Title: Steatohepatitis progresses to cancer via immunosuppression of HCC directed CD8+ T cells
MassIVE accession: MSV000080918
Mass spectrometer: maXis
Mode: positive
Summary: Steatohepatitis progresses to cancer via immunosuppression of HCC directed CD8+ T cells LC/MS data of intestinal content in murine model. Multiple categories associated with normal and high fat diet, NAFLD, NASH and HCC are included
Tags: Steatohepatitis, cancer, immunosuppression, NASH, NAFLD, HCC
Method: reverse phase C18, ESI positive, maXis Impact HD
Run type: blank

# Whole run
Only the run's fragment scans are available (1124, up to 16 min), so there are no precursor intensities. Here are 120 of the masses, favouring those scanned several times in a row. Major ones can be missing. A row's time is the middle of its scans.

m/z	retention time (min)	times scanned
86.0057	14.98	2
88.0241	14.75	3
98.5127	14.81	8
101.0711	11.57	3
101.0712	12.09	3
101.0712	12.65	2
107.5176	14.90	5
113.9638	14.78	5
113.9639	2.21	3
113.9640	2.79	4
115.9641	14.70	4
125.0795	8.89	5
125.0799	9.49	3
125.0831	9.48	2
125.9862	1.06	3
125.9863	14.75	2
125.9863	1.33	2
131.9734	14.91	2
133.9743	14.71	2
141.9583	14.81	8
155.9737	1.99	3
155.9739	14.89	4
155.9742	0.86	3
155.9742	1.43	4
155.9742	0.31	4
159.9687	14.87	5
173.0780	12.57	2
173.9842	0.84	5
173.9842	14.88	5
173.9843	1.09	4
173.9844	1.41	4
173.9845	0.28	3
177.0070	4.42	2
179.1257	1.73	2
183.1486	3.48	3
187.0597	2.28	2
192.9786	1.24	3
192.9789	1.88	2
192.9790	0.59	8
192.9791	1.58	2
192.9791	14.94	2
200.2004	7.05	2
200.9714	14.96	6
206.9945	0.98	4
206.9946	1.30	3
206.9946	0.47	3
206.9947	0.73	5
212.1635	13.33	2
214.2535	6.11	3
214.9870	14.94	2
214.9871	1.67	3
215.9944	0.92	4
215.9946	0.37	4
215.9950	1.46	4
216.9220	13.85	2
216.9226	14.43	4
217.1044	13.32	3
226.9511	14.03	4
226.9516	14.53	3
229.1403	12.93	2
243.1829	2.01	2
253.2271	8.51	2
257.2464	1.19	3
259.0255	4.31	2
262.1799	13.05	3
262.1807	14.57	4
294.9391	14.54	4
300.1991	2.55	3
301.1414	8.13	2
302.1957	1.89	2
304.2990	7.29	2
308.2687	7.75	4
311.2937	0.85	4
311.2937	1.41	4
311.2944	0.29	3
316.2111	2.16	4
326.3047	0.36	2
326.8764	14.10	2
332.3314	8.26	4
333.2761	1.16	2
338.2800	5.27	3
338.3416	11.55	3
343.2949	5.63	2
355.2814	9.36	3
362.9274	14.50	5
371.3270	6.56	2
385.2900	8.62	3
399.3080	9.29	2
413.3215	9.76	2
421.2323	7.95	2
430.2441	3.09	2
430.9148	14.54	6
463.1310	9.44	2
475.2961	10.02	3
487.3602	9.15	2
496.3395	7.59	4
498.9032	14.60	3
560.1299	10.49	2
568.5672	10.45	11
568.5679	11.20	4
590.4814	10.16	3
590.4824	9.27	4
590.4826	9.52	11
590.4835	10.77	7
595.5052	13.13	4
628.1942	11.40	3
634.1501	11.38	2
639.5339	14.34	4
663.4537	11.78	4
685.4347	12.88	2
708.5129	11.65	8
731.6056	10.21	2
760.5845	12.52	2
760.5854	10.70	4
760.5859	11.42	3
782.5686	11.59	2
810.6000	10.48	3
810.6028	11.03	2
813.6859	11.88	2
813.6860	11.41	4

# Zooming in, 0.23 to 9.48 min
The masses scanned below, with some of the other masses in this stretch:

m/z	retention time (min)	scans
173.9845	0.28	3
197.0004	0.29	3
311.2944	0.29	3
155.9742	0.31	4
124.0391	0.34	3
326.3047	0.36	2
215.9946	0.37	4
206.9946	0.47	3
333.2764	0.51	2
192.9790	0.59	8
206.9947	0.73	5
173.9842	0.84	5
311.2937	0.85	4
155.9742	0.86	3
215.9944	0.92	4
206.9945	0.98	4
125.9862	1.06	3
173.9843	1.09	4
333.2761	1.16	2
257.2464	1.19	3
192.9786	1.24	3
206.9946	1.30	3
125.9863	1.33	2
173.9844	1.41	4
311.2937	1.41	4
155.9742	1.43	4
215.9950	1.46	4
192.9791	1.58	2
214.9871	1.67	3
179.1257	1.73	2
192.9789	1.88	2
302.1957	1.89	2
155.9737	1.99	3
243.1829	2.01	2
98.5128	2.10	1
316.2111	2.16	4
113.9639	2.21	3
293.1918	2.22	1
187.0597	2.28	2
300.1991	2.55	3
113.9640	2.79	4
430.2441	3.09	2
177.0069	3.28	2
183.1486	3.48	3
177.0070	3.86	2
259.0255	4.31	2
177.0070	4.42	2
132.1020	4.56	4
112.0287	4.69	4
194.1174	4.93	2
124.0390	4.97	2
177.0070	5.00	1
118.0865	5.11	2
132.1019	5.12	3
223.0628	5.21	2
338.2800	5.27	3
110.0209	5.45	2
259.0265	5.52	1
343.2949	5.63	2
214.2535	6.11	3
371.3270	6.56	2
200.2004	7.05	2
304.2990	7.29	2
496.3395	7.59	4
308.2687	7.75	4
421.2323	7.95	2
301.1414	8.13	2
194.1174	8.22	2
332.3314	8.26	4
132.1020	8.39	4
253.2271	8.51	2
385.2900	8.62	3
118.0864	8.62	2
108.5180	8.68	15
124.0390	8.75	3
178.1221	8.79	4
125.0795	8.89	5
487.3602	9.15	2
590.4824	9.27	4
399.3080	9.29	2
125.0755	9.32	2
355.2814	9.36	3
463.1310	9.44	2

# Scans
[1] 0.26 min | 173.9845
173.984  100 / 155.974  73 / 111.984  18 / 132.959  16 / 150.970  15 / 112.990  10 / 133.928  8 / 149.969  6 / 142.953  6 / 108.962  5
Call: Reads as inorganic or metal-containing ion.

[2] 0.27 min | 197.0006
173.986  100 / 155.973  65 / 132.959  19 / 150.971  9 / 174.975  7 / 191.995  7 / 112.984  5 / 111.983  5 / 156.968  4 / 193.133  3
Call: Reads as inorganic or metal-containing ion.

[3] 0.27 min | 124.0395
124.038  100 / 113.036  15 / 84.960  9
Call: Ion formula C6H6NO2+; adduct and structure open. This scan alone may not settle the call.

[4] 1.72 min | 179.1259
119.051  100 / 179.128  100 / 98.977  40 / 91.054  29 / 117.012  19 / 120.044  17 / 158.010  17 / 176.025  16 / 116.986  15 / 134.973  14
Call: Tentative composition C11H16NO+. The selected precursor is its M+1 isotope peak.

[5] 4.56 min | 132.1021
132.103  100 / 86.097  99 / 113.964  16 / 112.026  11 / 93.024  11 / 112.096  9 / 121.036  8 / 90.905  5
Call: Likely formula C6H13NO2 ([M+H]+, ion C6H14NO2+). This scan alone may not settle the call.
Annotated peaks: 86.097 C5H12N+ loss of CH2O2; 132.103 C6H14NO2+ (precursor)
Candidates for C6H13NO2 [M+H]+, with the chance of each: Leucine, CC(C)CC(N)C(=O)O 0.23; none of these 0.77

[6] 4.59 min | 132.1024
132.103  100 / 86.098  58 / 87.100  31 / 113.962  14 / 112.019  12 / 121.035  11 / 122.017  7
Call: Ion formula C6H14NO2+; adduct and structure open. This scan alone may not settle the call.

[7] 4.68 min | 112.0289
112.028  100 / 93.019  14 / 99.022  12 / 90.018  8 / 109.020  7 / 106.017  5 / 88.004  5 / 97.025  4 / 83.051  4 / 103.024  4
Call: Not annotated.

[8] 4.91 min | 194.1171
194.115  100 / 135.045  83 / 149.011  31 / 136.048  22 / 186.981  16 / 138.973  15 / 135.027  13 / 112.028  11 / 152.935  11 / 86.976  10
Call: Tentative composition C11H16NO2+. This scan alone may not settle the call.

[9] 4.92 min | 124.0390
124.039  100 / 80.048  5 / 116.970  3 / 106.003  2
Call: Likely formula C6H5NO2 ([M+H]+, ion C6H6NO2+). Class: Pyridines and derivatives.
Annotated peaks: 80.048 C5H6N+ loss of CO2; 124.039 C6H6NO2+ (precursor)
Candidates for C6H5NO2 [M+H]+, with the chance of each: nicotinic acid, O=C(O)c1cccnc1 0.32; Isonicotinic acid, O=C(O)c1ccncc1 0.06; none of these 0.62

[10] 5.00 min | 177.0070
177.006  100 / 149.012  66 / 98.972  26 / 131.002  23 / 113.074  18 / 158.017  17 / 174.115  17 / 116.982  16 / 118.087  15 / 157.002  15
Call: Neutral losses: HF to 157.002, CO to 149.012, CH2O2 to 131.002.

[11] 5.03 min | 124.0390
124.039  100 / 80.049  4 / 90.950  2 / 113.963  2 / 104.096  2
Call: Likely formula C6H5NO2 ([M+H]+, ion C6H6NO2+).

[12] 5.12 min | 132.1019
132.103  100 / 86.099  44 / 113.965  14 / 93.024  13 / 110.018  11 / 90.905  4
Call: Ion formula C6H14NO2+; adduct and structure open.

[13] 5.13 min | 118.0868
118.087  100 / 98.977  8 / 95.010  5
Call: Tentative composition C5H12NO2+. This scan alone may not settle the call.

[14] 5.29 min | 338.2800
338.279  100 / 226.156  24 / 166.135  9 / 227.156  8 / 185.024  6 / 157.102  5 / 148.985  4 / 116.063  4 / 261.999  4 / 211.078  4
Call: Formula candidates: C19H36N3O2+, score 0.08.

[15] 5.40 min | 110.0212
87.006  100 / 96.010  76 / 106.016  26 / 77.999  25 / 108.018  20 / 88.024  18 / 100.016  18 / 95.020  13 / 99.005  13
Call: Not annotated.

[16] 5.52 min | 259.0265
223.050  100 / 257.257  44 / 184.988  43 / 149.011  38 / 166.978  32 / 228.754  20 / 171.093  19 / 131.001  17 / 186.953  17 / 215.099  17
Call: Neutral losses: HCl to 223.050.

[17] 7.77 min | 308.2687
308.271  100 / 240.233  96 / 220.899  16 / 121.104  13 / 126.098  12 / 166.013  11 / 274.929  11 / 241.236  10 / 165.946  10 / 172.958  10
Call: [M+H]+ of C18H33N3O; a weak lead is N-(3-imidazol-1-ylpropyl)dodecanamide, CCCCCCCCCCCC(=O)NCCCn1ccnc1 or something close to it. This scan alone may not settle the call.
Annotated peaks: 240.233 C15H30NO+ loss of C3H4N2; 308.271 C18H34N3O+ (precursor)

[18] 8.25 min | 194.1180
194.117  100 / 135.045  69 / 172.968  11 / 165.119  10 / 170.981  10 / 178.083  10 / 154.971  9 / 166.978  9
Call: Tentative composition C11H16NO2+.
Annotated peaks: 135.045 C8H7O2+ loss of C3H9N; 194.117 C11H16NO2+ (precursor)

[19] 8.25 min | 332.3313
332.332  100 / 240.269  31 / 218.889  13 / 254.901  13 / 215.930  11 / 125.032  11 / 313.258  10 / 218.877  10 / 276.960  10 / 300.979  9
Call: [M]+ of C23H42N; a weak lead is Benzyl-dimethyl-tetradecylammonium, CCCCCCCCCCCCCC[N+](C)(C)Cc1ccccc1 or something close to it.

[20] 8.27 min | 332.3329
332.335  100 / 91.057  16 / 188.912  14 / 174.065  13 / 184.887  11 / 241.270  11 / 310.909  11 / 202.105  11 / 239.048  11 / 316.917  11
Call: Tentative composition C23H42N+. This scan alone may not settle the call.

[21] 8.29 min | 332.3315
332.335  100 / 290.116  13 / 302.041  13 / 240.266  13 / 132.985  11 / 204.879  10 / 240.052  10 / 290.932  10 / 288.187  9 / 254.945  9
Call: Ion formula C23H42N+; adduct and structure open. This scan alone may not settle the call.

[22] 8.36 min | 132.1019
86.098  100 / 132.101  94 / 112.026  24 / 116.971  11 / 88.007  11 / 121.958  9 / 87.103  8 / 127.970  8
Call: [M+H]+ of C6H13NO2; a weak lead is Leucine, CC(C)CC(N)C(=O)O or something close to it. Class: Carboxylic acids and derivatives.
Annotated peaks: 86.098 C5H12N+ loss of CH2O2; 132.101 C6H14NO2+ (precursor)

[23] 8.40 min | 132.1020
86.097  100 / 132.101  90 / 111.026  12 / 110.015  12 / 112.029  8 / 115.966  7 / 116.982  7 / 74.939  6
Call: Likely formula C6H13NO2 ([M+H]+, ion C6H14NO2+). Class: Carboxylic acids and derivatives. This scan alone may not settle the call.
Annotated peaks: 86.097 C5H12N+ loss of CH2O2; 132.101 C6H14NO2+ (precursor)
Candidates for C6H13NO2 [M+H]+, with the chance of each: Isoleucine, CCC(C)C(N)C(=O)O 0.12; Leucine, CC(C)CC(N)C(=O)O 0.05; none of these 0.83

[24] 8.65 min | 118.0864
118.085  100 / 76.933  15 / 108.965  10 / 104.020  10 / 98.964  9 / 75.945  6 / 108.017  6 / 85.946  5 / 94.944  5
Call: Tentative composition C5H12NO2+.

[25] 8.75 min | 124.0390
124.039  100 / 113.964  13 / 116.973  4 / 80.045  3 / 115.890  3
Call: Ion formula C6H6NO2+; adduct and structure open. This scan alone may not settle the call.

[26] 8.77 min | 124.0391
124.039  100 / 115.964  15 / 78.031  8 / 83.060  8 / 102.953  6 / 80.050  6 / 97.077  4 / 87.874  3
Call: Tentative composition C6H6NO2+.

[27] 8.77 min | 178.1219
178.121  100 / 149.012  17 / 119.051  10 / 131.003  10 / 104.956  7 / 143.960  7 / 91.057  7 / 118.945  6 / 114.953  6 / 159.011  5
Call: Ion formula C11H16NO+; adduct and structure open. This scan alone may not settle the call.

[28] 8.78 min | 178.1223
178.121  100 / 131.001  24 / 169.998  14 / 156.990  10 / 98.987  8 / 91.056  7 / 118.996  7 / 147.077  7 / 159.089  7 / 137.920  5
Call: Ion formula C11H16NO+; adduct and structure open. This scan alone may not settle the call.

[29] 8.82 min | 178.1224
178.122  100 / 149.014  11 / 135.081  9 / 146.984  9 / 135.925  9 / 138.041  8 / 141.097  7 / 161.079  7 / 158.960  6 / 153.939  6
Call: Ion formula C11H16NO+; adduct and structure open. This scan alone may not settle the call.

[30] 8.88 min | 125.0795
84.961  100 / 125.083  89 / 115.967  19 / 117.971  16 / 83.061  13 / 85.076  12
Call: No confident match or formula.

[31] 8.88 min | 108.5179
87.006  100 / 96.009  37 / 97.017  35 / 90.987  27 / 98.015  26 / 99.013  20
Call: Unknown.

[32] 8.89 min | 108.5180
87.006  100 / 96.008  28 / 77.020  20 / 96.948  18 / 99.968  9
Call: Not annotated.

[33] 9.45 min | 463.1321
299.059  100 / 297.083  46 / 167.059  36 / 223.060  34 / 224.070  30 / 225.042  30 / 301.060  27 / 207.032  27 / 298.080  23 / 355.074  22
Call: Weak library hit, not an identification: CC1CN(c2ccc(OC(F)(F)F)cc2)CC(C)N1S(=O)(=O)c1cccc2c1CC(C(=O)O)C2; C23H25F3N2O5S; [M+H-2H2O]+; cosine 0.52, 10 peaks.

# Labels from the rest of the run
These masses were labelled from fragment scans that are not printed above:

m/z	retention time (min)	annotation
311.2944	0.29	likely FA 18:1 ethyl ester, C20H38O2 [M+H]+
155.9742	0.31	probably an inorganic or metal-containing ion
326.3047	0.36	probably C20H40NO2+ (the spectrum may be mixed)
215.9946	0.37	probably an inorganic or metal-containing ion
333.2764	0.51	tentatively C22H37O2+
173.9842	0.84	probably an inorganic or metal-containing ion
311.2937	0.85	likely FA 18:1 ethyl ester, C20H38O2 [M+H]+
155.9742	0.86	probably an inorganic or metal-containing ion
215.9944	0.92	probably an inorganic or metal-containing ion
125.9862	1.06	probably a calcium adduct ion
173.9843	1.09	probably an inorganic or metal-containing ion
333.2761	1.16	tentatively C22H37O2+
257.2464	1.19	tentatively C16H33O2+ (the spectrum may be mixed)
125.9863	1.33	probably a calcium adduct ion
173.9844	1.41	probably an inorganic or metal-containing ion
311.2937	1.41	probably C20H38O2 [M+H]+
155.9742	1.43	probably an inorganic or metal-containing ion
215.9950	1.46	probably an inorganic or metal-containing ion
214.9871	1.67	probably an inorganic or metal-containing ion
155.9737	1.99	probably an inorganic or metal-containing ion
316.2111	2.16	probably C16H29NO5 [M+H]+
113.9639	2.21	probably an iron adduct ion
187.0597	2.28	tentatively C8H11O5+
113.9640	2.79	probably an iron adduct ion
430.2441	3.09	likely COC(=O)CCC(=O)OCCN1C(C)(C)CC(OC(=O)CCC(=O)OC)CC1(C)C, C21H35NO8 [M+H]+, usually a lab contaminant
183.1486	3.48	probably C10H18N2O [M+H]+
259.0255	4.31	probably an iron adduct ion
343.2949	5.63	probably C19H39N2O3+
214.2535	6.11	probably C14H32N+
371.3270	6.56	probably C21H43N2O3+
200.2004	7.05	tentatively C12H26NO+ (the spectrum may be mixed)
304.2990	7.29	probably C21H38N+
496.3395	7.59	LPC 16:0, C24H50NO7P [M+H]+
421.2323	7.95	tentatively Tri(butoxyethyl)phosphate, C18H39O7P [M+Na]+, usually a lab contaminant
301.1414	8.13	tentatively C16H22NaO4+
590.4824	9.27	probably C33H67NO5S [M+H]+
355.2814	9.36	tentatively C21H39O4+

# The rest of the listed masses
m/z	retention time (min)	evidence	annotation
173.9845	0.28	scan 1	probably an inorganic or metal-containing ion
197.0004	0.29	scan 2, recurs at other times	probably an inorganic or metal-containing ion (perhaps background, or a peak's tail)
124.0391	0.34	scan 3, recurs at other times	probably C6H6NO2+ (perhaps background, or a peak's tail)
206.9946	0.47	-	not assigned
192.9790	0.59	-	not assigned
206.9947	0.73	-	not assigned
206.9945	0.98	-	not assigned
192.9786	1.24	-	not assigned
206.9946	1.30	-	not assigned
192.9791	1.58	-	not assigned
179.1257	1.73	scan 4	perhaps an isotope peak of C11H16NO+
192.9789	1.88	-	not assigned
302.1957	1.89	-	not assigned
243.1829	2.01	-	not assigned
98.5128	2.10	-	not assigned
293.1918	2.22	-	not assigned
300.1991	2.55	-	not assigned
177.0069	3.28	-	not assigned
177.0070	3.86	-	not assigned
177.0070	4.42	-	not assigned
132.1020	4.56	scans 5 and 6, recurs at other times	probably C6H13NO2 [M+H]+ (perhaps background, or a peak's tail)
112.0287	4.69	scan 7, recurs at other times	not assigned (perhaps background, or a peak's tail)
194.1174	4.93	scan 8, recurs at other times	tentatively C11H16NO2+ (perhaps background, or a peak's tail)
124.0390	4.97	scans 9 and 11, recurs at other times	probably C6H5NO2 [M+H]+ (perhaps background, or a peak's tail)
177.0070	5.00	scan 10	not assigned
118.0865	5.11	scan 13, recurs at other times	tentatively C5H12NO2+ (perhaps background, or a peak's tail)
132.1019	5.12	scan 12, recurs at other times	probably C6H14NO2+ (perhaps background, or a peak's tail)
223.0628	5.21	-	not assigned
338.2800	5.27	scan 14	not assigned
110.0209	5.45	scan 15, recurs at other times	not assigned (perhaps background, or a peak's tail)
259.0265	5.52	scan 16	not assigned
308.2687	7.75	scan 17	tentatively N-(3-imidazol-1-ylpropyl)dodecanamide or an isomer, C18H33N3O [M+H]+, usually a lab contaminant
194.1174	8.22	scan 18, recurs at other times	tentatively C11H16NO2+ (perhaps background, or a peak's tail)
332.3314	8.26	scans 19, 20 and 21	tentatively Benzyl-dimethyl-tetradecylammonium or an isomer, C23H42N [M]+, usually a lab contaminant
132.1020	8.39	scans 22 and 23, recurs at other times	tentatively Leucine or an isomer, C6H13NO2 [M+H]+ (perhaps background, or a peak's tail)
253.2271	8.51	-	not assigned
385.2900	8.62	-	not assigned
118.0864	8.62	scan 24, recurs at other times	tentatively C5H12NO2+ (perhaps background, or a peak's tail)
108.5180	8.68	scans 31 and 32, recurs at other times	not assigned (perhaps background, or a peak's tail)
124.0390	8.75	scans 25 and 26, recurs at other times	probably C6H6NO2+ (perhaps background, or a peak's tail)
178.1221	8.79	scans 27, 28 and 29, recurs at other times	probably C11H16NO+ (perhaps background, or a peak's tail)
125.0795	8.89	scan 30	not assigned
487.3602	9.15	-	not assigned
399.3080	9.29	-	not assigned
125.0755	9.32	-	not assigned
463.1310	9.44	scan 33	not assigned